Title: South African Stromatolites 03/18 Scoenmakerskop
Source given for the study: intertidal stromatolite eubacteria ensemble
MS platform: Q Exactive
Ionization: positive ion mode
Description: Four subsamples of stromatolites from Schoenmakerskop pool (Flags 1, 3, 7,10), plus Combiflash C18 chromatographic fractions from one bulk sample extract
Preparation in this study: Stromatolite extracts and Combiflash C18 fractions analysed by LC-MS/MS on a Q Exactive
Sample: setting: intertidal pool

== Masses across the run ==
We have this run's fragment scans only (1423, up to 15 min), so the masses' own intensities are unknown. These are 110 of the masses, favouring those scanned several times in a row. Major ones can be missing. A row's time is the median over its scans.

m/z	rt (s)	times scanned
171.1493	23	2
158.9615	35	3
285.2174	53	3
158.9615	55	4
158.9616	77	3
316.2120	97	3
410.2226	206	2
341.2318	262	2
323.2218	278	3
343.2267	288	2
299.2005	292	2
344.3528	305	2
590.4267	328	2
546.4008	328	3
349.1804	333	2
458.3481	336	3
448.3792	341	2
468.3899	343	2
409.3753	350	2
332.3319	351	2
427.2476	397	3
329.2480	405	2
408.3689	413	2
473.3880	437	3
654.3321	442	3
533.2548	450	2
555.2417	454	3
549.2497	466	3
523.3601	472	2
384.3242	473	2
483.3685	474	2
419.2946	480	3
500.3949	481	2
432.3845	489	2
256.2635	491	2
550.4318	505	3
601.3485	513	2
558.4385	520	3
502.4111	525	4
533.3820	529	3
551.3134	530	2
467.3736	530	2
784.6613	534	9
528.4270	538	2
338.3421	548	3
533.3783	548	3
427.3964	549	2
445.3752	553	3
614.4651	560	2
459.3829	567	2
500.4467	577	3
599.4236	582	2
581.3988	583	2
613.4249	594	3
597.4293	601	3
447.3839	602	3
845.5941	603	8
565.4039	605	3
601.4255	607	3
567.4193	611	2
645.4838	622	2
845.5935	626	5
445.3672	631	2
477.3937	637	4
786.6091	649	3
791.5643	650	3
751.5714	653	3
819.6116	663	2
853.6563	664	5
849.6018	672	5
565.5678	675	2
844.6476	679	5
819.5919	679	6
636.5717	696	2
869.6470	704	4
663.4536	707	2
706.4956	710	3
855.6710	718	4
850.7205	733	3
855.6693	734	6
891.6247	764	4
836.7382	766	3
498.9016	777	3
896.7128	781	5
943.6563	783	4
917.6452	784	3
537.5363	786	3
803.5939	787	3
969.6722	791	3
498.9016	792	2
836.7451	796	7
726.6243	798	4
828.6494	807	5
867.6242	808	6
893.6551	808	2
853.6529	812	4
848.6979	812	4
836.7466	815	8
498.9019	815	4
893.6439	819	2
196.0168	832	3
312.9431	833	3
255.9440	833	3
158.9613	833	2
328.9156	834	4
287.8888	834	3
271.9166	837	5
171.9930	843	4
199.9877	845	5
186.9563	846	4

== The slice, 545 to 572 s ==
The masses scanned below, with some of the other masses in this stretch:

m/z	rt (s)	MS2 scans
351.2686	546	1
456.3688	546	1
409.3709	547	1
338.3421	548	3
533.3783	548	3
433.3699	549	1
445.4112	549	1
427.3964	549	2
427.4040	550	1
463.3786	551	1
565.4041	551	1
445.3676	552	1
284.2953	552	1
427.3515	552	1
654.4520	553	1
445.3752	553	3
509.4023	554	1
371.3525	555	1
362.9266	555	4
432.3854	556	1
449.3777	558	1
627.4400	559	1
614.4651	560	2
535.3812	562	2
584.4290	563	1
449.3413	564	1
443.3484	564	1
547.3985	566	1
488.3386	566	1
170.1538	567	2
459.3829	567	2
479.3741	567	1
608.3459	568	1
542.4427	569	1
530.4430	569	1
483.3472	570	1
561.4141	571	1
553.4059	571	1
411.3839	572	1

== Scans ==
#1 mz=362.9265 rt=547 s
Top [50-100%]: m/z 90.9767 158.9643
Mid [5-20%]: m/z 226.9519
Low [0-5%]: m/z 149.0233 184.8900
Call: Reads as salt cluster ion. Estimated probability 0.94.

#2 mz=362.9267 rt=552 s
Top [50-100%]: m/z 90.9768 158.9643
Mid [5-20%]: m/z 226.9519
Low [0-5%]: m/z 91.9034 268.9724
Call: Reads as salt cluster ion. Estimated probability 0.94.

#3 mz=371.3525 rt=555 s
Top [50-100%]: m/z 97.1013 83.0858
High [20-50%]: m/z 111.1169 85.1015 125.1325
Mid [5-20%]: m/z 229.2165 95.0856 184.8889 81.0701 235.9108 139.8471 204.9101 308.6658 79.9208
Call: Likely formula C23H46O3 ([M+H]+, ion C23H47O3+). Estimated probability 0.95.
Peaks: 81.0701 C6H9+; 83.0858 C6H11+; 85.1015 C6H13+; 95.0856 C7H11+; 97.1013 C7H13+; 111.1169 C8H15+; 125.1325 C9H17+; 229.2165 C14H29O2+ (loss of C9H18O)

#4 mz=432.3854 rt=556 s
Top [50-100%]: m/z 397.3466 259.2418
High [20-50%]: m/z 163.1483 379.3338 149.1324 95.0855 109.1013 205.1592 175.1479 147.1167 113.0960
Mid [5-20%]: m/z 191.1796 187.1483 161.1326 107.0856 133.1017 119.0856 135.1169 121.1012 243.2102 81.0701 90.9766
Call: Likely formula C28H46O2 ([M+NH4]+, ion C28H50NO2+). Estimated probability 0.83.
Peaks: 81.0701 C6H9+; 95.0855 C7H11+; 107.0856 C8H11+; 109.1013 C8H13+; 113.0960 C7H13O+; 119.0856 C9H11+; 121.1012 C9H13+; 133.1017 C10H13+; 135.1169 C10H15+; 147.1167 C11H15+; 149.1324 C11H17+; 161.1326 C12H17+; 163.1483 C12H19+; 175.1479 C13H19+; 187.1483 C14H19+; 191.1796 C14H23+; 205.1592 C14H21O+; 243.2102 C18H27+ (loss of C10H23NO2); 259.2418 C19H31+ (loss of C9H19NO2); 397.3466 C28H45O+ (loss of H2O + NH3)

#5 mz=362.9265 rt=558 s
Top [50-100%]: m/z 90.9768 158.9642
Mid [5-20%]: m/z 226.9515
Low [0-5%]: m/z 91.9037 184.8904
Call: Reads as salt cluster ion. Estimated probability 0.94.

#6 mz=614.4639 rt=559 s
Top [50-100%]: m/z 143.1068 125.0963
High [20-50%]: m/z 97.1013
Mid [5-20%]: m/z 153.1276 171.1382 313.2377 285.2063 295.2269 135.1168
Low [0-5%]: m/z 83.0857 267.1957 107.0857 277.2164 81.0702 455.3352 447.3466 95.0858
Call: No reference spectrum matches. Ranked ion formulas (unconfirmed): C34H64NO8+ 0.87. If C34H64NO8+: fragment formulas: 313.2377 C18H33O4+, 295.2269 C18H31O3+, 285.2063 C16H29O4+, 267.1957 C16H27O3+, 171.1382 C10H19O2+, 153.1276 C10H17O+, 143.1068 C8H15O2+, 135.1168 C10H15+, 125.0963 C8H13O+, 97.1013 C7H13+, 83.0857 C6H11+.

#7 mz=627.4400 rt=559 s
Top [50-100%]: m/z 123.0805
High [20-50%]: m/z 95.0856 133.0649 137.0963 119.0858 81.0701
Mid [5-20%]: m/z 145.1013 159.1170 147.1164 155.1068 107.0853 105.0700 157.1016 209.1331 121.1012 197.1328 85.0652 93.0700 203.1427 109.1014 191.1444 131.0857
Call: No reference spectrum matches. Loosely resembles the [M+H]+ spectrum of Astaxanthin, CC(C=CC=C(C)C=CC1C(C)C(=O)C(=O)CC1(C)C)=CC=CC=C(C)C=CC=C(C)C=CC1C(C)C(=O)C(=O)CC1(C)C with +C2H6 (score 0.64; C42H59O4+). Ranked ion formulas (unconfirmed): C35H64O7P+ 0.37; C42H59O4+ 0.26. Fragments with one fitting formula: 159.1170 C12H15+, 157.1016 C12H13+, 155.1068 C9H15O2+, 147.1164 C11H15+, 145.1013 C11H13+, 137.0963 C9H13O+, 131.0857 C10H11+, 123.0805 C8H11O+, 121.1012 C9H13+, 119.0858 C9H11+, 109.1014 C8H13+, 107.0853 C8H11+, 105.0700 C8H9+, 95.0856 C7H11+, 93.0700 C7H9+, 85.0652 C5H9O+, 81.0701 C6H9+.

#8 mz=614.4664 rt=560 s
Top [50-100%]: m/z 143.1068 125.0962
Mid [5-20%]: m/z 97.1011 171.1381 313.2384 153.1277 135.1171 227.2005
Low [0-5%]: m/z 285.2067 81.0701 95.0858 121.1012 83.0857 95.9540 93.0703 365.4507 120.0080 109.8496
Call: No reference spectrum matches. Formula: undetermined. Fragments with one fitting formula: 171.1381 C10H19O2+, 153.1277 C10H17O+, 143.1068 C8H15O2+, 135.1171 C10H15+, 125.0962 C8H13O+, 97.1011 C7H13+.

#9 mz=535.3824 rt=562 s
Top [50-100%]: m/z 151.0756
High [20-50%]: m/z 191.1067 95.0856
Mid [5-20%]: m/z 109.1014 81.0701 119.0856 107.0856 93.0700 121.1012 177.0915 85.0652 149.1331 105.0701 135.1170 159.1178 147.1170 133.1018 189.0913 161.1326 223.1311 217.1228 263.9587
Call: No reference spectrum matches. Ranked ion formulas (unconfirmed): C28H55O9+ 0.59. The first would be C28H54O9 as [M+H]+. If C28H55O9+: assigned ions: 217.1228 C14H17O2+, 191.1067 C12H15O2+, 189.0913 C12H13O2+, 177.0915 C11H13O2+, 161.1326 C12H17+, 159.1178 C12H15+, 151.0756 C9H11O2+, 149.1331 C11H17+, 147.1170 C11H15+, 135.1170 C10H15+, 133.1018 C10H13+, 121.1012 C9H13+, 119.0856 C9H11+, 109.1014 C8H13+, 107.0856 C8H11+, 105.0701 C8H9+, 95.0856 C7H11+, 93.0700 C7H9+, 85.0652 C5H9O+, 81.0701 C6H9+.

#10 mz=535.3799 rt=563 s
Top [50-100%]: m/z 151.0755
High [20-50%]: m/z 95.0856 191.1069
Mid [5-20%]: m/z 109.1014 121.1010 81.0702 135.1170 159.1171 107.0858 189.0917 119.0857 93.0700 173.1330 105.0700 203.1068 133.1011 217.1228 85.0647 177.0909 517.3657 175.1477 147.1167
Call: Ion formula probably C35H51O4+. Estimated probability 0.76.
Peaks: 81.0702 C6H9+; 85.0647 C5H9O+; 93.0700 C7H9+; 95.0856 C7H11+; 105.0700 C8H9+; 107.0858 C8H11+; 109.1014 C8H13+; 119.0857 C9H11+; 121.1010 C9H13+; 133.1011 C10H13+; 135.1170 C10H15+; 147.1167 C11H15+; 151.0755 C9H11O2+; 159.1171 C12H15+; 173.1330 C13H17+; 175.1477 C13H19+; 177.0909 C11H13O2+; 189.0917 C12H13O2+; 191.1069 C12H15O2+; 203.1068 C13H15O2+; 217.1228 C14H17O2+

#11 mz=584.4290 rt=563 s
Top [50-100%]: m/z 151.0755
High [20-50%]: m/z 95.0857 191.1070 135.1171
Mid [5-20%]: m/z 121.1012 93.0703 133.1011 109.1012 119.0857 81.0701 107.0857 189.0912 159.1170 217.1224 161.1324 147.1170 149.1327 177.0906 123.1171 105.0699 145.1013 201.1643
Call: Best formula C36H57NO5 as [M+H]+; not identified further.
Peaks: 81.0701 C6H9+; 93.0703 C7H9+; 95.0857 C7H11+; 105.0699 C8H9+; 107.0857 C8H11+; 109.1012 C8H13+; 119.0857 C9H11+; 121.1012 C9H13+; 123.1171 C9H15+; 133.1011 C10H13+; 135.1171 C10H15+; 145.1013 C11H13+; 147.1170 C11H15+; 149.1327 C11H17+; 151.0755 C9H11O2+; 159.1170 C12H15+; 161.1324 C12H17+; 177.0906 C11H13O2+; 189.0912 C12H13O2+; 191.1070 C12H15O2+; 201.1643 C15H21+; 217.1224 C14H17O2+

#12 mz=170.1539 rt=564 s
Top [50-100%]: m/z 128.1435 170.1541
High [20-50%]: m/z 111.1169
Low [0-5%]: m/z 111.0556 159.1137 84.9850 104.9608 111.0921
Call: Likely formula C10H19NO ([M+H]+, ion C10H20NO+). Estimated probability 0.92.
Peaks: 111.1169 C8H15+ (loss of C2H5NO); 128.1435 C8H18N+ (loss of C2H2O); 170.1541 precursor

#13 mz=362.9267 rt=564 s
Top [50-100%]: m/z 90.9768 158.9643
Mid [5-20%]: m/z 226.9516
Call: Reads as salt cluster ion. Estimated probability 0.80.

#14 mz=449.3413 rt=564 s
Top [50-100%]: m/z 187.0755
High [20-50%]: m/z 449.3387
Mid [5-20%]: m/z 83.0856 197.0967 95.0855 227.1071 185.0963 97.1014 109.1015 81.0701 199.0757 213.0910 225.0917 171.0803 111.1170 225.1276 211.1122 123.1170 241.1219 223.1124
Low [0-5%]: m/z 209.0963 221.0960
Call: Ion formula probably C31H45O2+. Estimated probability 0.88. Class: Prenol lipids.
Peaks: 81.0701 C6H9+; 83.0856 C6H11+; 95.0855 C7H11+; 97.1014 C7H13+; 109.1015 C8H13+; 111.1170 C8H15+; 123.1170 C9H15+; 171.0803 C12H11O+; 185.0963 C13H13O+; 187.0755 C12H11O2+; 197.0967 C14H13O+; 199.0757 C13H11O2+; 209.0963 C15H13O+; 211.1122 C15H15O+; 213.0910 C14H13O2+; 221.0960 C16H13O+; 223.1124 C16H15O+; 225.0917 C15H13O2+; 225.1276 C16H17O+; 227.1071 C15H15O2+; 241.1219 C16H17O2+; 449.3387 precursor

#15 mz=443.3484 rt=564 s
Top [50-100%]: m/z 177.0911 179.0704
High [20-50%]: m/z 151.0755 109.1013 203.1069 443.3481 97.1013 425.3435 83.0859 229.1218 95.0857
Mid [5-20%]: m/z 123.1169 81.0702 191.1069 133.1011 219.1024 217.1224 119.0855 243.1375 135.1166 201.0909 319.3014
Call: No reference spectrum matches. Formula: undetermined. Fragments with one fitting formula: 135.1166 C10H15+, 133.1011 C10H13+, 123.1169 C9H15+, 119.0855 C9H11+, 109.1013 C8H13+, 97.1013 C7H13+, 95.0857 C7H11+, 83.0859 C6H11+, 81.0702 C6H9+.

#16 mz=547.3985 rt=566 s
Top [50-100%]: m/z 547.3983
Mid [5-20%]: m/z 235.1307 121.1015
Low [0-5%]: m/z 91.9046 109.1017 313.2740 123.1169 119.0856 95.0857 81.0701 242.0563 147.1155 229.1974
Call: Ion formula probably C31H56NaO6+.
Peaks: 81.0701 C6H9+; 95.0857 C7H11+; 109.1017 C8H13+; 119.0856 C9H11+; 121.1015 C9H13+; 123.1169 C9H15+; 235.1307 C12H20NaO3+; 313.2740 C19H37O3+; 547.3983 precursor

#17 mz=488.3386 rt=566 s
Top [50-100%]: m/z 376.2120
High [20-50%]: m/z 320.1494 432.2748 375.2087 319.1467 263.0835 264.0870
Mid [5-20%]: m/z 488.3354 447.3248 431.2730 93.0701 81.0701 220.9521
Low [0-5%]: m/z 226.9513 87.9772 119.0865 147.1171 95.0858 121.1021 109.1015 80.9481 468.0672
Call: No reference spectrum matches. Formula: undetermined. Neutral losses: C4H8 to 432.2748. Fragments with one fitting formula: 93.0701 C7H9+, 81.0701 C6H9+.

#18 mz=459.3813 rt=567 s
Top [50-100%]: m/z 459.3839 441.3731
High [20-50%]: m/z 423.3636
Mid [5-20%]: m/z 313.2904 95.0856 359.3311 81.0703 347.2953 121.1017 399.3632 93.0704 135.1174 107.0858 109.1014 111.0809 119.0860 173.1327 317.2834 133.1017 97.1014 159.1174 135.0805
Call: Ion formula C30H51O3+; adduct and structure open. Estimated probability 1.00.
Peaks: 81.0703 C6H9+; 93.0704 C7H9+; 95.0856 C7H11+; 97.1014 C7H13+; 107.0858 C8H11+; 109.1014 C8H13+; 111.0809 C7H11O+; 119.0860 C9H11+; 121.1017 C9H13+; 133.1017 C10H13+; 135.0805 C9H11O+; 135.1174 C10H15+; 159.1174 C12H15+; 173.1327 C13H17+; 313.2904 C23H37+ (loss of C7H14O3); 317.2834 C22H37O+ (loss of C8H14O2); 347.2953 C23H39O2+ (loss of C7H12O); 359.3311 C25H43O+ (loss of C5H8O2); 399.3632 C28H47O+ (loss of C2H4O2); 423.3636 C30H47O+ (loss of 2 H2O); 441.3731 C30H49O2+ (loss of H2O); 459.3839 precursor

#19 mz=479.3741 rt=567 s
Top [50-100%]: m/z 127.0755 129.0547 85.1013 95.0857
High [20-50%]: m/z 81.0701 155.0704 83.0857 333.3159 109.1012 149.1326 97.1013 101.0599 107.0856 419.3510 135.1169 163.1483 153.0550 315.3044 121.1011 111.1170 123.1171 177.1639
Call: Ion formula probably C29H51O5+. Estimated probability 0.77.
Peaks: 81.0701 C6H9+; 83.0857 C6H11+; 85.1013 C6H13+; 95.0857 C7H11+; 97.1013 C7H13+; 101.0599 C5H9O2+; 107.0856 C8H11+; 109.1012 C8H13+; 111.1170 C8H15+; 121.1011 C9H13+; 123.1171 C9H15+; 127.0755 C7H11O2+; 129.0547 C6H9O3+; 135.1169 C10H15+; 149.1326 C11H17+; 153.0550 C8H9O3+; 155.0704 C8H11O3+; 163.1483 C12H19+; 177.1639 C13H21+; 315.3044 C23H39+ (loss of C6H12O5); 333.3159 C23H41O+ (loss of C6H10O4); 419.3510 C27H47O3+ (loss of C2H4O2)

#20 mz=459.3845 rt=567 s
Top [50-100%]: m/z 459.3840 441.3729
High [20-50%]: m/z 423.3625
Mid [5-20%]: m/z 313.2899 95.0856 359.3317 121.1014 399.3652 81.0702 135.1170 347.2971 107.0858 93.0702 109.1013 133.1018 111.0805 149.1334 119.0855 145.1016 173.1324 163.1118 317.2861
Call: Ion formula C30H51O3+; adduct and structure open. Estimated probability 1.00.
Peaks: 81.0702 C6H9+; 93.0702 C7H9+; 95.0856 C7H11+; 107.0858 C8H11+; 109.1013 C8H13+; 111.0805 C7H11O+; 119.0855 C9H11+; 121.1014 C9H13+; 133.1018 C10H13+; 135.1170 C10H15+; 145.1016 C11H13+; 149.1334 C11H17+; 163.1118 C11H15O+; 173.1324 C13H17+; 313.2899 C23H37+ (loss of C7H14O3); 359.3317 C25H43O+ (loss of C5H8O2); 423.3625 C30H47O+ (loss of 2 H2O); 441.3729 C30H49O2+ (loss of H2O); 459.3840 precursor

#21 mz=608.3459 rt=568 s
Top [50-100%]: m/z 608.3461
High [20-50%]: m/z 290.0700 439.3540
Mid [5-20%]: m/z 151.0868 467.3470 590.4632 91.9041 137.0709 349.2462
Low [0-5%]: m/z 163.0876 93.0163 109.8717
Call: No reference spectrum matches. Formula: undetermined. Fragments with one fitting formula: 151.0868 C8H11N2O+, 137.0709 C7H9N2O+.

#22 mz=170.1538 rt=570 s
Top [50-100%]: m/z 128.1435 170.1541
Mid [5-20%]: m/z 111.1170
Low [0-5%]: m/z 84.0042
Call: Likely formula C10H19NO ([M+H]+, ion C10H20NO+). Estimated probability 0.92.
Peaks: 111.1170 C8H15+ (loss of C2H5NO); 128.1435 C8H18N+ (loss of C2H2O); 170.1541 precursor

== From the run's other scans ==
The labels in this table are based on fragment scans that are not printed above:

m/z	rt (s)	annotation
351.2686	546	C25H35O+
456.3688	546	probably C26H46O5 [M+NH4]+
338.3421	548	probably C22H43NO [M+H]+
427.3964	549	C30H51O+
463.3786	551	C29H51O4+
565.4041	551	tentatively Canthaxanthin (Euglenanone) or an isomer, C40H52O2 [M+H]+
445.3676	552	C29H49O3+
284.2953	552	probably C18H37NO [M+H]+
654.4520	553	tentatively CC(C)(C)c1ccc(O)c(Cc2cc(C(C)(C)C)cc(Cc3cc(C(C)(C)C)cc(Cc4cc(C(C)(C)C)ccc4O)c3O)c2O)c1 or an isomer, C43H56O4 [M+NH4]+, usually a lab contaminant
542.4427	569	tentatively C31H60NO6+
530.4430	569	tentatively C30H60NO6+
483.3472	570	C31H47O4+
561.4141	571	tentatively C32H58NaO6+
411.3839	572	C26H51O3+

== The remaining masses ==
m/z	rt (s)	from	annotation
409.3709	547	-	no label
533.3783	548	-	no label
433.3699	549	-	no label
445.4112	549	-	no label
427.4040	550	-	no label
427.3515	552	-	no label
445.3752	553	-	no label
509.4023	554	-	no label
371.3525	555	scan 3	probably C23H46O3 [M+H]+
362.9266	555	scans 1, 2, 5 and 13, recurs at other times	probably a salt cluster ion (perhaps background, or a peak's tail)
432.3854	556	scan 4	probably C28H46O2 [M+NH4]+
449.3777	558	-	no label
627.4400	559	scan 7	no label
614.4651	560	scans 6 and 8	no label
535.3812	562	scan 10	tentatively C35H51O4+
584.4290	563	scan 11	probably C36H57NO5 [M+H]+
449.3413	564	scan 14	tentatively C31H45O2+
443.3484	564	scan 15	no label
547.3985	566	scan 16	tentatively C31H56NaO6+
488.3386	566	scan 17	no label
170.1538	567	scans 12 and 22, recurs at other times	probably C10H19NO [M+H]+ (perhaps background, or a peak's tail)
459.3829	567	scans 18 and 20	C30H51O3+
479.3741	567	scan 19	tentatively C29H51O5+
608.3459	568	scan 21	no label
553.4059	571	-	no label